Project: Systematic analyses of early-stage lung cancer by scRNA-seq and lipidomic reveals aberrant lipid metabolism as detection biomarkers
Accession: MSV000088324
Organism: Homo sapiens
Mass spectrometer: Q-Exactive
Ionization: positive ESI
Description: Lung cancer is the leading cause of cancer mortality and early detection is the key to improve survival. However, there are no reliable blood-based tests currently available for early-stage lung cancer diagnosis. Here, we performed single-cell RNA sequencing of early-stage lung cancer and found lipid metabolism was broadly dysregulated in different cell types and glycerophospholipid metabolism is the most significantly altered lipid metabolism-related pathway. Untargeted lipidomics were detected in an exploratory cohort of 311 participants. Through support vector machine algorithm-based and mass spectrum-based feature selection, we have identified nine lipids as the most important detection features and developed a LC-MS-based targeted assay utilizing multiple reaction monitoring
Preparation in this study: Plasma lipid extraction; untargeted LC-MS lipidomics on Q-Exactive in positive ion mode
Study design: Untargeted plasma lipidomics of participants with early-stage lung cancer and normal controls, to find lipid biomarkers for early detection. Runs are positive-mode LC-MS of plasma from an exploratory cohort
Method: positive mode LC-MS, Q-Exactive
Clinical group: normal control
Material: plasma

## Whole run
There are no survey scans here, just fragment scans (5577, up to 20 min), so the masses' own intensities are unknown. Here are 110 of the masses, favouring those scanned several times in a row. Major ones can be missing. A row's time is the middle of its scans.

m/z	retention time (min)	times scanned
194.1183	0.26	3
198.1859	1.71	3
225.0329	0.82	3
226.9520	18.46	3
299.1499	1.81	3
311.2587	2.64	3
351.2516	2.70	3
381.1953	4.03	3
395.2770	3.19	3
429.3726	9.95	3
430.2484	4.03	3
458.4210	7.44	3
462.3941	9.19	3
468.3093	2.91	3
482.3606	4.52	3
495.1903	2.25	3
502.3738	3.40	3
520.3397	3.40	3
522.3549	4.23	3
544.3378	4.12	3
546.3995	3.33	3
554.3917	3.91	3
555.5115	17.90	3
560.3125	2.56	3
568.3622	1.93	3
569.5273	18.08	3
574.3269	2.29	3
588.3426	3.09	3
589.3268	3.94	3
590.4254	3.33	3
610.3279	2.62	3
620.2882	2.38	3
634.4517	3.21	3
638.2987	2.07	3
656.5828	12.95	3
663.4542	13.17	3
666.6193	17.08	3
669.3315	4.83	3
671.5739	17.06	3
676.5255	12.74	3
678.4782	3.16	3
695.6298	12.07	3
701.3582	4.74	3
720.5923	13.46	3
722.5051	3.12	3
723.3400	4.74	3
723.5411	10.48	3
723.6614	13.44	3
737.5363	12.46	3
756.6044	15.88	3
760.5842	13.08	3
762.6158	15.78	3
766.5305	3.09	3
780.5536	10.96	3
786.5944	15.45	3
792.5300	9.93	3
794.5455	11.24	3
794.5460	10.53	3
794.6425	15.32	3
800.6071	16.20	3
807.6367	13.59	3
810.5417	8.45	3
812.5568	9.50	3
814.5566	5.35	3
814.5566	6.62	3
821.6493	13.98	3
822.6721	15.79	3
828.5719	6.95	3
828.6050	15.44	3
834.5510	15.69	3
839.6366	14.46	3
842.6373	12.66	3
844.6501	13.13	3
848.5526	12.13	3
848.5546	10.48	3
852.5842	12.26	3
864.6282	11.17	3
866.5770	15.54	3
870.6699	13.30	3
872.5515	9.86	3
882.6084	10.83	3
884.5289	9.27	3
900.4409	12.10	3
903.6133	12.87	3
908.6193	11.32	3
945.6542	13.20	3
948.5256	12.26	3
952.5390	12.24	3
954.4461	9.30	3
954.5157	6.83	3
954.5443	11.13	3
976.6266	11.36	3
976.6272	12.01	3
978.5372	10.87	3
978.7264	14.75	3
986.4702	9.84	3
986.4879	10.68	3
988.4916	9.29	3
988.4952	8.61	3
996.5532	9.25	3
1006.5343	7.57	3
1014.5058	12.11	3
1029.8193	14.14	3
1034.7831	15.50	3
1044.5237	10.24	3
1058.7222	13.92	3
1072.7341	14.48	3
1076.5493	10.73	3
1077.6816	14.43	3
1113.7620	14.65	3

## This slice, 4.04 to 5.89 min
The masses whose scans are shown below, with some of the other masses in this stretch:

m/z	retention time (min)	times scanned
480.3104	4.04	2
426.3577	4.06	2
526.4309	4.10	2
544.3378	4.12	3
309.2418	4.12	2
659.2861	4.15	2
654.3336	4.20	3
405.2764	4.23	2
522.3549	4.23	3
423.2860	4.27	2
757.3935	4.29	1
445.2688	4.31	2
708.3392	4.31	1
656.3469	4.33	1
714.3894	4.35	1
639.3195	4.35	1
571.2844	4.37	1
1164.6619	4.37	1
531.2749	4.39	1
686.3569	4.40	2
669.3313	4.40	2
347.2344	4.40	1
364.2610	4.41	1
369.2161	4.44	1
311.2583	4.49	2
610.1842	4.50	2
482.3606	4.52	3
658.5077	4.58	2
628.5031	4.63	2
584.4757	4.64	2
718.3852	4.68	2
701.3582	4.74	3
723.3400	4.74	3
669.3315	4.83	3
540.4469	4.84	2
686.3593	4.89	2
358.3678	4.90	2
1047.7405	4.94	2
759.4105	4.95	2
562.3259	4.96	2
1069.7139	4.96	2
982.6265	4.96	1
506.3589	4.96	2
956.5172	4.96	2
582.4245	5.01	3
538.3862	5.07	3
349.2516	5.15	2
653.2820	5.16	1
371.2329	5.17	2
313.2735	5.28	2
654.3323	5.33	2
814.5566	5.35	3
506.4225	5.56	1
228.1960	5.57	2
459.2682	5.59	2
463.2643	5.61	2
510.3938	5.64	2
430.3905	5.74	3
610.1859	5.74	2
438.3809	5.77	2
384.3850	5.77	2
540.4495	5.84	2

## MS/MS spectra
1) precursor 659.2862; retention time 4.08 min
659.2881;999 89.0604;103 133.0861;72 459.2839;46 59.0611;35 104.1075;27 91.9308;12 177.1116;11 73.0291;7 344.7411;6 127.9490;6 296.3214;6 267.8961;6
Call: Tentatively CC(C)(C)c1ccc(OP2(=O)OCC3(CO2)COP(=O)(Oc2ccc(C(C)(C)C)cc2C(C)(C)C)OC3)c(C(C)(C)C)c1 (C33H50O8P2, [M+Na]+). This ion alone may not settle the call. (p = 0.60).
Peak assignments:
  73.0291 = C3H5O2+
  659.2881 = C33H50NaO8P2+ (precursor)

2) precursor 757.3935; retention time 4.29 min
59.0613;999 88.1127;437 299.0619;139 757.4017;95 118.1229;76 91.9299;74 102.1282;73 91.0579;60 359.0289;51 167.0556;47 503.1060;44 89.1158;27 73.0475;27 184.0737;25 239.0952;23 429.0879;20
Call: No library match. No confident formula. By mass alone: 118.1229 C6H16NO+, 102.1282 C6H16N+, 88.1127 C5H14N+, 59.0613 C2H7N2+.

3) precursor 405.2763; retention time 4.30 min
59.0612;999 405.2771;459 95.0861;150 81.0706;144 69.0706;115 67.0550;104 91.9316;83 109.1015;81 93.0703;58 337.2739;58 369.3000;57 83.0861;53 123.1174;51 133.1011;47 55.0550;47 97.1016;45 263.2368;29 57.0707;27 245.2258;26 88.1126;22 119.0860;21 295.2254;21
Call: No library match. Ranked ion formulas (unconfirmed): C23H37N2O4+ 0.27. By mass alone: 123.1174 C9H15+, 109.1015 C8H13+, 95.0861 C7H11+, 93.0703 C7H9+, 83.0861 C6H11+, 81.0706 C6H9+, 69.0706 C5H9+, 67.0550 C5H7+, 59.0612 C2H7N2+.

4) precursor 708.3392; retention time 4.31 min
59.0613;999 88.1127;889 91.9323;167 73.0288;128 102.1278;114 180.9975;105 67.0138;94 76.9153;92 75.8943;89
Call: Ion formula probably C34H57NNaO9P2+. This ion alone may not settle the call. (p = 0.78).
Peak assignments:
  73.0288 = C3H5O2+
  88.1127 = C5H14N+
  102.1278 = C6H16N+

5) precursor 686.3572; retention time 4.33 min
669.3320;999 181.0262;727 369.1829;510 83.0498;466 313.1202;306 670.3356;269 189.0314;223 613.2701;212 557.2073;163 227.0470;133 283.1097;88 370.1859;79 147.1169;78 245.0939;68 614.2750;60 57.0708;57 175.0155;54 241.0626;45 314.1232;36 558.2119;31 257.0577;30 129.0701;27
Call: Likely formula C34H54O9P2 ([M+NH4]+, ion C34H58NO9P2+). (p = 0.80).
Peak assignments:
  57.0708 = C4H9+
  83.0498 = C5H7O+
  147.1169 = C11H15+
  175.0155 = C6H8O4P+
  181.0262 = C5H10O5P+
  189.0314 = C7H10O4P+
  227.0470 = C10H12O4P+
  241.0626 = C11H14O4P+
  245.0939 = C11H18O4P+
  283.1097 = C14H20O4P+
  313.1202 = C15H22O5P+
  369.1829 = C19H30O5P+
  557.2073 = C26H39O9P2+
  613.2701 = C30H47O9P2+
  669.3320 = C34H55O9P2+

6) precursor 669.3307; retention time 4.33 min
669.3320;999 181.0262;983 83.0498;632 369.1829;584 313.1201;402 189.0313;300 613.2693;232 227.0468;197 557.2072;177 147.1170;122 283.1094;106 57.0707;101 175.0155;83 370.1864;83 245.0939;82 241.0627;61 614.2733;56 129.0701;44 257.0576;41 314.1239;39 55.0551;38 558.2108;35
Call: Comes out with scan 5, and together they fit one molecule, C34H54O9P2, as [M+NH4]+ there and [M+H]+ here. The ion is then C34H55O9P2+.
Structure candidates for C34H54O9P2 [M+H]+, most likely first:
  COP(=O)(OCC1(CO)COP(=O)(Oc2ccc(C(C)(C)C)cc2C(C)(C)C)OC1)Oc1ccc(C(C)(C)C)cc1C(C)(C)C (in silico), p=19%
  none of these, p=81%
Peak assignments:
  57.0707 = C4H9+
  83.0498 = C5H7O+
  129.0701 = C10H9+
  147.1170 = C11H15+
  175.0155 = C6H8O4P+
  181.0262 = C5H10O5P+
  189.0313 = C7H10O4P+
  227.0468 = C10H12O4P+
  241.0627 = C11H14O4P+
  245.0939 = C11H18O4P+
  257.0576 = C11H14O5P+
  283.1094 = C14H20O4P+
  313.1201 = C15H22O5P+
  369.1829 = C19H30O5P+
  557.2072 = C26H39O9P2+
  613.2693 = C30H47O9P2+
  669.3320 = C34H55O9P2+ (precursor)

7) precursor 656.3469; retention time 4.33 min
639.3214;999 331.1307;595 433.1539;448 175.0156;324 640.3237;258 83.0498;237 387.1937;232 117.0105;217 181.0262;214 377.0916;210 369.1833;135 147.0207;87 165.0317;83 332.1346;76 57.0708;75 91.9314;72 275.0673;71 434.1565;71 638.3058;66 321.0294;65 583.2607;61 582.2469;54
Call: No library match. No confident formula. Neutral losses: NH3 to 639.3214. By mass alone: 57.0708 C4H9+.

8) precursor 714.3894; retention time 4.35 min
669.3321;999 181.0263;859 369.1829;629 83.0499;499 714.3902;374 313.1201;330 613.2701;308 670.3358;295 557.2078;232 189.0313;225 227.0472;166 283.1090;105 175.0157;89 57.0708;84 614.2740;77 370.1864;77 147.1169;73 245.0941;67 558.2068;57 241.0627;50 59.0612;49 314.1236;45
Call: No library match. No confident formula. Neutral losses: C2H7N to 669.3321. By mass alone: 147.1169 C11H15+, 57.0708 C4H9+.

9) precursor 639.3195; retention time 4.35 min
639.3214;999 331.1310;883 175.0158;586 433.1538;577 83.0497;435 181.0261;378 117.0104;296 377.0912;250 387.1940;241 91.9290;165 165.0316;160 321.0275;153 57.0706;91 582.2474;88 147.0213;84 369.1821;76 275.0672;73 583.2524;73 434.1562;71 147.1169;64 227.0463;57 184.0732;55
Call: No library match. No confident formula. By mass alone: 147.1169 C11H15+, 57.0706 C4H9+.

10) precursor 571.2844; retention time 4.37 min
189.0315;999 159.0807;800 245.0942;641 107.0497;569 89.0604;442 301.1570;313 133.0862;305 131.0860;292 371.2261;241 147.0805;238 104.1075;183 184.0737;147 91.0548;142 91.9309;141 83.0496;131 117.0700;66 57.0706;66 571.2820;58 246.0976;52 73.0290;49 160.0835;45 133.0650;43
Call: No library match. No confident formula. By mass alone: 131.0860 C10H11+, 117.0700 C9H9+, 104.1075 C5H14NO+, 91.0548 C7H7+, 89.0604 C4H9O2+, 57.0706 C4H9+.

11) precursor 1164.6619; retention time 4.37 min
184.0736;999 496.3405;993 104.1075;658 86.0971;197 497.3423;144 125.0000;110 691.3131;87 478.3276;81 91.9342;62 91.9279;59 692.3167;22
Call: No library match. No confident formula. By mass alone: 104.1075 C5H14NO+, 86.0971 C5H12N+.

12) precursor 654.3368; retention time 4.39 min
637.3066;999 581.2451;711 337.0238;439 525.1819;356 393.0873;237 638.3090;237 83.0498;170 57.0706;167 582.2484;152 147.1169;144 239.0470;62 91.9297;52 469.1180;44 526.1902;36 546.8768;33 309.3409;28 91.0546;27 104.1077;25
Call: This mass peaks at the same time as that of scan 1, and together they fit one molecule, C33H50O8P2, as [M+Na]+ there and [M+NH4]+ here. The ion is then C33H54NO8P2+.
Structure candidates for C33H50O8P2 [M+NH4]+, most likely first:
  CC(C)(C)c1ccc(OP2(=O)OCC3(CO2)COP(=O)(Oc2ccc(C(C)(C)C)cc2C(C)(C)C)OC3)c(C(C)(C)C)c1, p=51%
  none of these, p=49%
Peak assignments:
  57.0706 = C4H9+
  83.0498 = C5H7O+
  147.1169 = C11H15+
  393.0873 = C15H23O8P2+
  469.1180 = C21H27O8P2+
  525.1819 = C25H35O8P2+
  581.2451 = C29H43O8P2+
  637.3066 = C33H51O8P2+

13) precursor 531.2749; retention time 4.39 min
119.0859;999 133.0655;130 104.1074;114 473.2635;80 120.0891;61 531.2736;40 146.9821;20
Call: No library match. No confident formula. By mass alone: 119.0859 C9H11+, 104.1074 C5H14NO+.

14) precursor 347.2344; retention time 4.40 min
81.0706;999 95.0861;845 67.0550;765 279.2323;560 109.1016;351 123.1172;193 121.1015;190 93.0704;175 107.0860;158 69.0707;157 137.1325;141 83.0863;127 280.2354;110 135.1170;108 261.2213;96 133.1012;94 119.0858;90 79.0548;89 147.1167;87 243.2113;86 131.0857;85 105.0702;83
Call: Likely formula C19H35ClO3 ([M+H]+, ion C19H36ClO3+). This ion alone may not settle the call. (p = 0.85).
Peak assignments:
  67.0550 = C5H7+
  69.0707 = C5H9+
  79.0548 = C6H7+
  81.0706 = C6H9+
  83.0863 = C6H11+
  93.0704 = C7H9+
  95.0861 = C7H11+
  105.0702 = C8H9+
  107.0860 = C8H11+
  109.1016 = C8H13+
  119.0858 = C9H11+
  121.1015 = C9H13+
  123.1172 = C9H15+
  131.0857 = C10H11+
  133.1012 = C10H13+
  135.1170 = C10H15+
  137.1325 = C10H17+
  147.1167 = C11H15+
  243.2113 = C18H27+
  261.2213 = C18H29O+
  279.2323 = C18H31O2+

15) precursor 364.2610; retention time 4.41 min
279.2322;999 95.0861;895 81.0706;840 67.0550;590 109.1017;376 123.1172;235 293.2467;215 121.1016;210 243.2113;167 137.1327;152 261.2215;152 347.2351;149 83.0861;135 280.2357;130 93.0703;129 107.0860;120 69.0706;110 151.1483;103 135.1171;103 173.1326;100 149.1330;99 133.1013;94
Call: Comes out with scan 14, and together they fit one molecule, C19H35ClO3, as [M+H]+ there and [M+NH4]+ here. The ion is then C19H39ClNO3+.
Peak assignments:
  67.0550 = C5H7+
  69.0706 = C5H9+
  81.0706 = C6H9+
  83.0861 = C6H11+
  93.0703 = C7H9+
  95.0861 = C7H11+
  107.0860 = C8H11+
  109.1017 = C8H13+
  121.1016 = C9H13+
  123.1172 = C9H15+
  133.1013 = C10H13+
  135.1171 = C10H15+
  137.1327 = C10H17+
  149.1330 = C11H17+
  151.1483 = C11H19+
  173.1326 = C13H17+
  347.2351 = C19H36ClO3+

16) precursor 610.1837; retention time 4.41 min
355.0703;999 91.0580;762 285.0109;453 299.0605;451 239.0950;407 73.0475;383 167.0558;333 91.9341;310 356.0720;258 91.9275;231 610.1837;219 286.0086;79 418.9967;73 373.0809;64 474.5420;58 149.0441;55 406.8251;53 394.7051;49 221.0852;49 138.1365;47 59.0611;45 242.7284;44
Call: Reads as siloxane background ion. (p = 0.95)

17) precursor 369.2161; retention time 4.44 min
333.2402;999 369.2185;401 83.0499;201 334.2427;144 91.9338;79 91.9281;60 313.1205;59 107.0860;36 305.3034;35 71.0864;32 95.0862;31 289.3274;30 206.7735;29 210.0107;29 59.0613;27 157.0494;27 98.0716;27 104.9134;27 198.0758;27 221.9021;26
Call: Elutes with scan 14, and the two masses fit one molecule, C19H35ClO3, as [M+H]+ there and [M+Na]+ here. The ion is then C19H35ClNaO3+.
Peak assignments:
  83.0499 = C5H7O+
  333.2402 = C19H34NaO3+
  369.2185 = C19H35ClNaO3+ (precursor)

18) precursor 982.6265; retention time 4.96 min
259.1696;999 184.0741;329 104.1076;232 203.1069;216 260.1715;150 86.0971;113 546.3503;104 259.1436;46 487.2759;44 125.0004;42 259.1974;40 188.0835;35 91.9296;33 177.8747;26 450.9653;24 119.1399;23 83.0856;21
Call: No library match. No confident formula. By mass alone: 104.1076 C5H14NO+, 86.0971 C5H12N+.

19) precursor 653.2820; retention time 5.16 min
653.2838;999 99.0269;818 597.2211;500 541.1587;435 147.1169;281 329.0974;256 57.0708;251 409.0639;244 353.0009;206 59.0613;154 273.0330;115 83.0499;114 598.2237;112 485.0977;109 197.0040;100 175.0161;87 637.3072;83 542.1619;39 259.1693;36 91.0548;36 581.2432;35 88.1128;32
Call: Level 4: C23H46N6NaO12S+.
Peak assignments:
  57.0708 = C4H9+
  59.0613 = C2H7N2+
  83.0499 = C5H7O+
  91.0548 = C7H7+
  99.0269 = C5H7S+
  147.1169 = C11H15+
  541.1587 = C15H30N6NaO12S+
  597.2211 = C19H38N6NaO12S+
  653.2838 = C23H46N6NaO12S+ (precursor)

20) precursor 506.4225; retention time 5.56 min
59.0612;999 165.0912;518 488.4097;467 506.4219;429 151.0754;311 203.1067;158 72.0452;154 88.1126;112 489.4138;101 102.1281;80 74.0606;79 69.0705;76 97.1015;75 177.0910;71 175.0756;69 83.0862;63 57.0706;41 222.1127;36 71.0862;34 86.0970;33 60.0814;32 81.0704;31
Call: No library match. No confident formula. By mass alone: 102.1281 C6H16N+, 97.1015 C7H13+, 88.1126 C5H14N+, 83.0862 C6H11+, 74.0606 C3H8NO+, 72.0452 C3H6NO+, 69.0705 C5H9+, 59.0612 C2H7N2+.

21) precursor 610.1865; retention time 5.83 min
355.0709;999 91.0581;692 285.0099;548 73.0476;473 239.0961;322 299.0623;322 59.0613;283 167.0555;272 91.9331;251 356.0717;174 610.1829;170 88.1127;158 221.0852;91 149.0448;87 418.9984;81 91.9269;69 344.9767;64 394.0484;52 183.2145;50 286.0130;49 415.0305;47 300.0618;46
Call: Reads as siloxane background ion. (p = 0.95)

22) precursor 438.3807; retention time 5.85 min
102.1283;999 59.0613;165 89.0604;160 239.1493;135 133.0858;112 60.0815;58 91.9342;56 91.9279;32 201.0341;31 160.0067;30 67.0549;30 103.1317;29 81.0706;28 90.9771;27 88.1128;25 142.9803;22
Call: Ion formula probably C23H52NO6+. (p = 0.76). Likely class: Organooxygen compounds.
Peak assignments:
  239.1493 = C10H23O6+

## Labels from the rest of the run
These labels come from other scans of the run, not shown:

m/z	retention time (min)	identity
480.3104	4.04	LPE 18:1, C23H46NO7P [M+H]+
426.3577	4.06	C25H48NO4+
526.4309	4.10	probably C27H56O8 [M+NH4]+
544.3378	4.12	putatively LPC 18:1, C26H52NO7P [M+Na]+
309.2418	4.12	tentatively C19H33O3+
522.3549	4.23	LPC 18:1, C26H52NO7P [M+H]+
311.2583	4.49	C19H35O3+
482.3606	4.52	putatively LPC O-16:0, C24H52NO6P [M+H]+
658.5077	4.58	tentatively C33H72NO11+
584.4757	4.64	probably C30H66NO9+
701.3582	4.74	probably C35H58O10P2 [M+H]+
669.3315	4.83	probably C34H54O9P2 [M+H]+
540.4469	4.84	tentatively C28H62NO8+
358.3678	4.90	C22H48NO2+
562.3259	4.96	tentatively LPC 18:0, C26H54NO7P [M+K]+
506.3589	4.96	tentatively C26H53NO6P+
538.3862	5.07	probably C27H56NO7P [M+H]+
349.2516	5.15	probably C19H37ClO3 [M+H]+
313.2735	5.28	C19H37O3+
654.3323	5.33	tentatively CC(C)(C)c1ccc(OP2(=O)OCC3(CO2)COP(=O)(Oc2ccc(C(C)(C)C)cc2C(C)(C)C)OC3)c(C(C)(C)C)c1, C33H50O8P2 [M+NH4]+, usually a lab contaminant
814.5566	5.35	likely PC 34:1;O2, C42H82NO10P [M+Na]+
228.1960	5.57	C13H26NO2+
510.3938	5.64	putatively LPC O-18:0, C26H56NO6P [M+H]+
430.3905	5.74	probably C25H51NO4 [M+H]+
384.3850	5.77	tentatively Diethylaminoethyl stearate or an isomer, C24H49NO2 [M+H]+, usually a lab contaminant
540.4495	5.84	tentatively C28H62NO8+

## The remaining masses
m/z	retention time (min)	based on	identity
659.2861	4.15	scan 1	tentatively CC(C)(C)c1ccc(OP2(=O)OCC3(CO2)COP(=O)(Oc2ccc(C(C)(C)C)cc2C(C)(C)C)OC3)c(C(C)(C)C)c1, C33H50O8P2 [M+Na]+, usually a lab contaminant
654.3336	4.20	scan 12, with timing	probably [M+NH4]+ of the molecule that gives 659.2861 (C33H50O8P2), usually a lab contaminant
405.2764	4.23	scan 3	not assigned
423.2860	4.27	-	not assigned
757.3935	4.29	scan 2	not assigned
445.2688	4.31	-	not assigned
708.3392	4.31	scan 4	tentatively C34H57NNaO9P2+
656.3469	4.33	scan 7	not assigned
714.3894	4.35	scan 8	not assigned
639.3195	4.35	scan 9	not assigned
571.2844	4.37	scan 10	not assigned
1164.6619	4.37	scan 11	not assigned
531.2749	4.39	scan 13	not assigned
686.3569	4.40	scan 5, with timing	probably [M+NH4]+ of the molecule that gives 669.3313 (C34H54O9P2)
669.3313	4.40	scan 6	probably C34H54O9P2 [M+H]+
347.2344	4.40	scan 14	probably C19H35ClO3 [M+H]+
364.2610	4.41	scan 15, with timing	probably [M+NH4]+ of the molecule that gives 347.2344 (C19H35ClO3)
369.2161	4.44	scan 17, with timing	probably [M+Na]+ of the molecule that gives 347.2344 (C19H35ClO3)
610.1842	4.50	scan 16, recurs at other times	probably a siloxane background ion (perhaps background, or a peak's tail)
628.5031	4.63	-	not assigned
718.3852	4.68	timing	probably [M+NH4]+ of the molecule that gives 701.3582 (C35H58O10P2)
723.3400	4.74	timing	probably [M+Na]+ of the molecule that gives 701.3582 (C35H58O10P2)
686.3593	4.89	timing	probably [M+NH4]+ of the molecule that gives 669.3315 (C34H54O9P2)
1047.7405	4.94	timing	probably [2M+H]+ of the molecule that gives 562.3259 (tentatively LPC 18:0)
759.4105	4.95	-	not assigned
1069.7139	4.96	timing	probably [2M+Na]+ of the molecule that gives 562.3259 (tentatively LPC 18:0)
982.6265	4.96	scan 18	not assigned
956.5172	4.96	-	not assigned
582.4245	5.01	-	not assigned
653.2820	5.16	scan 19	C23H46N6NaO12S+
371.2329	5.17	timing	probably [M+Na]+ of the molecule that gives 349.2516 (C19H37ClO3)
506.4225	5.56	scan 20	not assigned
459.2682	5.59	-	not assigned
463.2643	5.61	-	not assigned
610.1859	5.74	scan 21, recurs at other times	probably a siloxane background ion (perhaps background, or a peak's tail)
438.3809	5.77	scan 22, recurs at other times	tentatively C23H52NO6+ (perhaps background, or a peak's tail)

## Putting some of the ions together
- At 4.15 min, 2 masses probably come from one molecule, tentatively CC(C)(C)c1ccc(OP2(=O)OCC3(CO2)COP(=O)(Oc2ccc(C(C)(C)C)cc2C(C)(C)C)OC3)c(C(C)(C)C)c1 (C33H50O8P2), usually a lab contaminant: 659.2861 [M+Na]+ and 654.3336 [M+NH4]+.
- At 4.40 min, 2 masses probably come from one molecule, C34H54O9P2: 669.3313 [M+H]+ and 686.3569 [M+NH4]+.
- At 4.40 min, 3 masses probably come from one molecule, C19H35ClO3: 347.2344 [M+H]+, 369.2161 [M+Na]+ and 364.2610 [M+NH4]+.
- At 4.74 min, 3 masses probably come from one molecule, C35H58O10P2: 701.3582 [M+H]+, 723.3400 [M+Na]+ and 718.3852 [M+NH4]+.
- At 4.83 min, 2 masses probably come from one molecule, C34H54O9P2: 669.3315 [M+H]+ and 686.3593 [M+NH4]+.
- At 4.96 min, 3 masses probably come from one molecule, tentatively LPC 18:0 (C26H54NO7P): 562.3259 [M+K]+, 1047.7405 [2M+H]+ and 1069.7139 [2M+Na]+.
- At 5.15 min, 2 masses probably come from one molecule, C19H37ClO3: 349.2516 [M+H]+ and 371.2329 [M+Na]+.